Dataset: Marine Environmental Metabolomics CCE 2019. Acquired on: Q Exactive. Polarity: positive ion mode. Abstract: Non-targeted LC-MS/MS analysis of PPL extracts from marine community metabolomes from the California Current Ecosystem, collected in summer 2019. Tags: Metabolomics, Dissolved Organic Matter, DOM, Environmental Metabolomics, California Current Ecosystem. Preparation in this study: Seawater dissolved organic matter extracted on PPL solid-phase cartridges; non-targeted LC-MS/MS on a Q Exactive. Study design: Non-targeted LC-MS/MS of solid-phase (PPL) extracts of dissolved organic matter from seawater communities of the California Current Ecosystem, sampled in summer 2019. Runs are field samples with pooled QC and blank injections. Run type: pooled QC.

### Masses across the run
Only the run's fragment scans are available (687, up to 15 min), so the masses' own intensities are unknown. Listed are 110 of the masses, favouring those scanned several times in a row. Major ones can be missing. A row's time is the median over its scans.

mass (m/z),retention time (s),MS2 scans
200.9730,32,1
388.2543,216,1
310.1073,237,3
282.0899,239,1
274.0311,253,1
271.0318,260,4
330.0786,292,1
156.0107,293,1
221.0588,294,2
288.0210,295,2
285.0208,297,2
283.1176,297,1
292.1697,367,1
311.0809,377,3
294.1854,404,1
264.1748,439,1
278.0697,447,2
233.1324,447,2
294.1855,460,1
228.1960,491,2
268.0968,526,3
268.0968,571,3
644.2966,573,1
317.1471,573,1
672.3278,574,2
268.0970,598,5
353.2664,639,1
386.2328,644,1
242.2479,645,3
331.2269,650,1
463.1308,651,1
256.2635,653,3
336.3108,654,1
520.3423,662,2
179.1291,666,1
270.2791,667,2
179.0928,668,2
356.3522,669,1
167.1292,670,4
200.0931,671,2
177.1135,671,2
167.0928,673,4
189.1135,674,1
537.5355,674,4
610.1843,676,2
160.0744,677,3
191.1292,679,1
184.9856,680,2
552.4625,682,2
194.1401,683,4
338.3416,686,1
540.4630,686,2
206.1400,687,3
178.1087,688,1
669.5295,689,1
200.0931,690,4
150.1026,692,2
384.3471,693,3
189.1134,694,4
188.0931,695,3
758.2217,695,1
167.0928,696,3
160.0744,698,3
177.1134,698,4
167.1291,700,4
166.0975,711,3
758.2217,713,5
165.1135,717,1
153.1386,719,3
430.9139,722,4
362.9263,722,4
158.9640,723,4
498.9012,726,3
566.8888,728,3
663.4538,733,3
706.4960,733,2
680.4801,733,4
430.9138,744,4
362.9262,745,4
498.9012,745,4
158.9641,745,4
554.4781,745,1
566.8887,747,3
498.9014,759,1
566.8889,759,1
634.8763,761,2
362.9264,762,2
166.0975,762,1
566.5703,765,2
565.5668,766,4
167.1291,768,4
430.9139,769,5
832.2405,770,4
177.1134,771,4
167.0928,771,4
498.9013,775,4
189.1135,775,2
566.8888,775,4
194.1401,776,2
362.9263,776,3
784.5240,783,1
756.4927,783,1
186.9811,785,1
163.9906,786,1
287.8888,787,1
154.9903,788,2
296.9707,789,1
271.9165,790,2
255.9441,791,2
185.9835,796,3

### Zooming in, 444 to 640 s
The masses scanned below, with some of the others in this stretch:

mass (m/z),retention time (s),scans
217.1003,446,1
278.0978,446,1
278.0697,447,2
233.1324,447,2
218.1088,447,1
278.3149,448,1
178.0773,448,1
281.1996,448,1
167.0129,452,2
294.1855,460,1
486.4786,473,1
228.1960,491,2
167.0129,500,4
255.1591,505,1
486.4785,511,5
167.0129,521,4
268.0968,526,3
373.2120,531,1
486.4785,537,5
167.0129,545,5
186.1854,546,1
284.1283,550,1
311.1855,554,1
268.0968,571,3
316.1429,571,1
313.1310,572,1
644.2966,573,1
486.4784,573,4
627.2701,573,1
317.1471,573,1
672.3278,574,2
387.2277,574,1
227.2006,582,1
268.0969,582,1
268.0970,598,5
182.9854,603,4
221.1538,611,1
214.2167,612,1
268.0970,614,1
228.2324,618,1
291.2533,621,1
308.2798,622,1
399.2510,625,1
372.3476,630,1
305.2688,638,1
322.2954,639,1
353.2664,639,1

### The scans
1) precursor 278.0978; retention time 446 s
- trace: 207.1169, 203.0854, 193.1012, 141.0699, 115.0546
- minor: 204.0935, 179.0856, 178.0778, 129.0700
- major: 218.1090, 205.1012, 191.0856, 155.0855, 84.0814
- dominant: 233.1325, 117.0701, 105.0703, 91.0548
Low-mass fragments fit 129.0700 C10H9+, 117.0701 C9H9+, 105.0703 C8H9+, 91.0548 C7H7+, 84.0814 C5H10N+. Possible markers: 91.0548 (benzyl or tropylium), 84.0814 (lysine or pipecolate immonium).

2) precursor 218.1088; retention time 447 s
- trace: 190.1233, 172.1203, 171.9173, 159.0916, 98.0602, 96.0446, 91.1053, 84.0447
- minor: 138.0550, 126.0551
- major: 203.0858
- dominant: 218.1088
Unassigned.

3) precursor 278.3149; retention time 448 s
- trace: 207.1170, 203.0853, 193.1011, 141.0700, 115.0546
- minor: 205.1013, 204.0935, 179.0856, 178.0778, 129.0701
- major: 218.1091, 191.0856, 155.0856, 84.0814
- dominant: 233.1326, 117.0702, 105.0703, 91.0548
Unassigned.

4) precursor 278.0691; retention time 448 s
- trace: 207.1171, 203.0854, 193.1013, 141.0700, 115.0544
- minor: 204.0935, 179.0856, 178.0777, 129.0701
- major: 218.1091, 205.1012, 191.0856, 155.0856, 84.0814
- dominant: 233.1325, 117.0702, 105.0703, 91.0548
Low-mass fragments fit 129.0701 C10H9+, 117.0702 C9H9+, 105.0703 C8H9+, 91.0548 C7H7+, 84.0814 C5H10N+. Possible markers: 91.0548 (benzyl or tropylium), 84.0814 (lysine or pipecolate immonium).

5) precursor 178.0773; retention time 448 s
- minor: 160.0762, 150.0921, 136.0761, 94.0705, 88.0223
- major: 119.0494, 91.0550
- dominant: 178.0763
Unknown.

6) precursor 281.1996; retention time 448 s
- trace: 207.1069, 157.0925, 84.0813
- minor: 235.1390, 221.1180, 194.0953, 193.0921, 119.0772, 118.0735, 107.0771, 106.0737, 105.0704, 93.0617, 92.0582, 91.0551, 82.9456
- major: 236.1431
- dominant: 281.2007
Mass differences fit C2H7N to 236.1431. Low-mass fragments fit 105.0704 C8H9+, 91.0551 C7H7+, 84.0813 C5H10N+. Possible markers: 91.0551 (benzyl or tropylium).

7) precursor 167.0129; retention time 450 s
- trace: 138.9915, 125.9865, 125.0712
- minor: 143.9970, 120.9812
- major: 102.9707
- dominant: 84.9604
Reads as inorganic or metal-containing ion.

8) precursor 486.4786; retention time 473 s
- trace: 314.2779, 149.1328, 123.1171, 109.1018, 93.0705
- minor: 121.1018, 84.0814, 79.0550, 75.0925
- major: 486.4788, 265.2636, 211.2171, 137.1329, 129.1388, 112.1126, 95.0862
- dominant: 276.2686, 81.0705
C32H60N3+; most likely C32H59N3 as [M+H]+. No structure assigned.
Ranked candidates for C32H59N3 [M+H]+: 0.07 CC(C)=CCCC(C)=CCCC(C)=CCNCCCCNCCCNCC=C(C)CCC=C(C)C (in silico) | 0.03 CC(C)=CCCC(C)=CCCC(C)=CCNCCCCN(CC=C(C)CCC=C(C)C)CCCN (in silico) | 0.90 none of these

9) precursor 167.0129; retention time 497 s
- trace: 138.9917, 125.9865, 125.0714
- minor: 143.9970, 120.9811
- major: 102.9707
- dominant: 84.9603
Reads as inorganic or metal-containing ion.

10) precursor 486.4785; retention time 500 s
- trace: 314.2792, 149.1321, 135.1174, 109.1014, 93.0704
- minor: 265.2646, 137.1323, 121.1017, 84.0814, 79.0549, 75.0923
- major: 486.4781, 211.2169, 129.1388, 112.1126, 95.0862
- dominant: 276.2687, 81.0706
C32H60N3+; most likely C32H59N3 as [M+H]+. No structure assigned.
Ranked candidates for C32H59N3 [M+H]+: 0.07 CC(C)=CCCC(C)=CCCC(C)=CCNCCCCNCCCNCC=C(C)CCC=C(C)C (in silico) | 0.03 CC(C)=CCCC(C)=CCCC(C)=CCNCCCCN(CC=C(C)CCC=C(C)C)CCCN (in silico) | 0.90 none of these

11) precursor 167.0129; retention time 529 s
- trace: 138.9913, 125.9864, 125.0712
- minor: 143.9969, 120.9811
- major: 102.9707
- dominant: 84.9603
Reads as inorganic or metal-containing ion.

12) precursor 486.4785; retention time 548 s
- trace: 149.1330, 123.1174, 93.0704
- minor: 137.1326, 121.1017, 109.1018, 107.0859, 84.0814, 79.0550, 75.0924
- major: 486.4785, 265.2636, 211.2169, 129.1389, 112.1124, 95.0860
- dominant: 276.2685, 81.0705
Fragments: 276.2685 C19H34N+, 211.2169 C13H27N2+, 95.0860 C7H11+, 81.0705 C6H9+. C32H60N3+; most likely C32H59N3 as [M+H]+. No structure assigned.
Ranked candidates for C32H59N3 [M+H]+: 0.07 CC(C)=CCCC(C)=CCCC(C)=CCNCCCCNCCCNCC=C(C)CCC=C(C)C (in silico) | 0.03 CC(C)=CCCC(C)=CCCC(C)=CCNCCCCN(CC=C(C)CCC=C(C)C)CCCN (in silico) | 0.90 none of these

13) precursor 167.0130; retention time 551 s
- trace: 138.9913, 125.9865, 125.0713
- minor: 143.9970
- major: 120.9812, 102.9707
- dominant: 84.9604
Reads as inorganic or metal-containing ion.

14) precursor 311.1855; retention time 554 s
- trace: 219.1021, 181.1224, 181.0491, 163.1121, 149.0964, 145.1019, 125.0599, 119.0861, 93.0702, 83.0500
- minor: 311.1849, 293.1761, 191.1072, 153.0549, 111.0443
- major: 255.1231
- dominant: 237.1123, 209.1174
C17H27O5+; most likely C17H26O5 as [M+H]+. No structure assigned.

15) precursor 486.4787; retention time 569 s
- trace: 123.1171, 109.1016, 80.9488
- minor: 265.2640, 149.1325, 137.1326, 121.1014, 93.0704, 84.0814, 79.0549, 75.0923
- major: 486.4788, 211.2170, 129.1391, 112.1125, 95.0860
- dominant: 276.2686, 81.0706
C32H60N3+; most likely C32H59N3 as [M+H]+. No structure assigned.
Ranked candidates for C32H59N3 [M+H]+: 0.07 CC(C)=CCCC(C)=CCCC(C)=CCNCCCCNCCCNCC=C(C)CCC=C(C)C (in silico) | 0.03 CC(C)=CCCC(C)=CCCC(C)=CCNCCCCN(CC=C(C)CCC=C(C)C)CCCN (in silico) | 0.90 none of these

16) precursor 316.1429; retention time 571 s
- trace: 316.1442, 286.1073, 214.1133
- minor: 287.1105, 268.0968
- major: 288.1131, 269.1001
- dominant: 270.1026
Mass differences fit C2H4 to 288.1131, C2H6O to 270.1026.

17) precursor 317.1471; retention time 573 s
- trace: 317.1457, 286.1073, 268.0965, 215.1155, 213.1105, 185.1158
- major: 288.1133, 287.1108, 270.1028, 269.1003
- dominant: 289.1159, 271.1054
Mass differences fit C2H4 to 289.1159, C2H6O to 271.1054.

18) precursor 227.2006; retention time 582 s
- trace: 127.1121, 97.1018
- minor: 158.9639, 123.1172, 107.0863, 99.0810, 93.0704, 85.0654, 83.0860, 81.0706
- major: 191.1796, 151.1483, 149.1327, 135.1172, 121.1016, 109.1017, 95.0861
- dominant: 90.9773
Peaks explained: 191.1796 C14H23+, 151.1483 C11H19+, 149.1327 C11H17+, 121.1016 C9H13+, 109.1017 C8H13+, 95.0861 C7H11+. C14H27O2+; most likely C14H26O2 as [M+H]+. No structure assigned.

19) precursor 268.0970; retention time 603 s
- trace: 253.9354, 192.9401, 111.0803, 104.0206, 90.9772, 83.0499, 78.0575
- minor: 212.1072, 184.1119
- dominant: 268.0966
The ion is C16H14NO3+.

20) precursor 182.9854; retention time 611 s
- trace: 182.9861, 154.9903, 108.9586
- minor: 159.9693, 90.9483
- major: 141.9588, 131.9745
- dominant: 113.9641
Reads as inorganic or metal-containing ion.

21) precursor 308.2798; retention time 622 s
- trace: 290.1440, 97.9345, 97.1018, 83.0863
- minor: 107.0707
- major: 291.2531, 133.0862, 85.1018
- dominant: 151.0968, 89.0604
[M+NH4]+ of C16H34O4; a weak lead is 2-[2-(2-decoxyethoxy)ethoxy]ethanol, CCCCCCCCCCOCCOCCOCCO or something close to it.

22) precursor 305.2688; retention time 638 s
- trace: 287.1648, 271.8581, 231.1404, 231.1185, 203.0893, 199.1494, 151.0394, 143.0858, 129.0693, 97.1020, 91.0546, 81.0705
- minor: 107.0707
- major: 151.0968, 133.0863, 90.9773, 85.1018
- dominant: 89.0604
[M+H]+ of C17H36O4; a weak lead is 2-[2-(2-undecoxyethoxy)ethoxy]ethanol, CCCCCCCCCCCOCCOCCOCCO or something close to it.
Ranked candidates for C17H36O4 [M+H]+: 0.44 2-[2-(2-undecoxyethoxy)ethoxy]ethanol, CCCCCCCCCCCOCCOCCOCCO | 0.04 2-[2-[2-(8-methyldecoxy)ethoxy]ethoxy]ethanol, CCC(C)CCCCCCCOCCOCCOCCO | 0.03 2-[2-[2-(2-methyldecoxy)ethoxy]ethoxy]ethanol, CCCCCCCCC(C)COCCOCCOCCO | 0.49 none of these

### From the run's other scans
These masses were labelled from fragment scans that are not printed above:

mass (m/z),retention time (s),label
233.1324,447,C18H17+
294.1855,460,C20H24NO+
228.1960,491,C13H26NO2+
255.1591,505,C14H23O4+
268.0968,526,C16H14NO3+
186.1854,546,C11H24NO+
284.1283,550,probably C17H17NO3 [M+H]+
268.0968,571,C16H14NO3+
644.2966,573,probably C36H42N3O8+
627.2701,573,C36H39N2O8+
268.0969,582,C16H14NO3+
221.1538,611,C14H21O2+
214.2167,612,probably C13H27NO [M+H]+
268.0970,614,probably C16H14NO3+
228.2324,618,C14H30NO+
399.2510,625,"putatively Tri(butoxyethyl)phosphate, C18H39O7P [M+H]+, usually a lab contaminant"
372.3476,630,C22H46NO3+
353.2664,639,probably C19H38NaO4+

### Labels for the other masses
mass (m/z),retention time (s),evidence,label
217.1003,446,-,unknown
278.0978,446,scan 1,unknown
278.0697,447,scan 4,unknown
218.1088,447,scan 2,unknown
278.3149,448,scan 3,unknown
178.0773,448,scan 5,unknown
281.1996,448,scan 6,unknown
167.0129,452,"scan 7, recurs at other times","probably an inorganic or metal-containing ion (perhaps background, or a peak's tail)"
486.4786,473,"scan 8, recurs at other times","probably C32H59N3 [M+H]+ (perhaps background, or a peak's tail)"
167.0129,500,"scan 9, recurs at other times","probably an inorganic or metal-containing ion (perhaps background, or a peak's tail)"
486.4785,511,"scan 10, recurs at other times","probably C32H59N3 [M+H]+ (perhaps background, or a peak's tail)"
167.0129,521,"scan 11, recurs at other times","probably an inorganic or metal-containing ion (perhaps background, or a peak's tail)"
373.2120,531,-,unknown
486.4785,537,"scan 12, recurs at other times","probably C32H59N3 [M+H]+ (perhaps background, or a peak's tail)"
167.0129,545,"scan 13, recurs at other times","probably an inorganic or metal-containing ion (perhaps background, or a peak's tail)"
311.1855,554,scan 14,probably C17H26O5 [M+H]+
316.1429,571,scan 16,unknown
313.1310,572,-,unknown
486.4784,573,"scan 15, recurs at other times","probably C32H59N3 [M+H]+ (perhaps background, or a peak's tail)"
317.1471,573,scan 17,unknown
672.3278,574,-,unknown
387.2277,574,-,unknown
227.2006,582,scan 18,probably C14H26O2 [M+H]+
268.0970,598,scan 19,C16H14NO3+
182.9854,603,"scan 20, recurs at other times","probably an inorganic or metal-containing ion (perhaps background, or a peak's tail)"
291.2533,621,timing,"probably [M+H]+ of the molecule that gives 308.2798 (tentatively 2-[2-(2-decoxyethoxy)ethoxy]ethanol or an isomer), usually a lab contaminant"
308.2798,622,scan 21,"tentatively 2-[2-(2-decoxyethoxy)ethoxy]ethanol or an isomer, C16H34O4 [M+NH4]+, usually a lab contaminant"
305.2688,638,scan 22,"tentatively 2-[2-(2-undecoxyethoxy)ethoxy]ethanol or an isomer, C17H36O4 [M+H]+, usually a lab contaminant"
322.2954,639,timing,"probably [M+NH4]+ of the molecule that gives 305.2688 (tentatively 2-[2-(2-undecoxyethoxy)ethoxy]ethanol or an isomer), usually a lab contaminant"

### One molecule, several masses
- At 622 s, 2 masses probably come from one molecule, tentatively 2-[2-(2-decoxyethoxy)ethoxy]ethanol or an isomer (C16H34O4), usually a lab contaminant: 308.2798 [M+NH4]+ and 291.2533 [M+H]+.
- At 638 s, 2 masses probably come from one molecule, tentatively 2-[2-(2-undecoxyethoxy)ethoxy]ethanol or an isomer (C17H36O4), usually a lab contaminant: 305.2688 [M+H]+ and 322.2954 [M+NH4]+.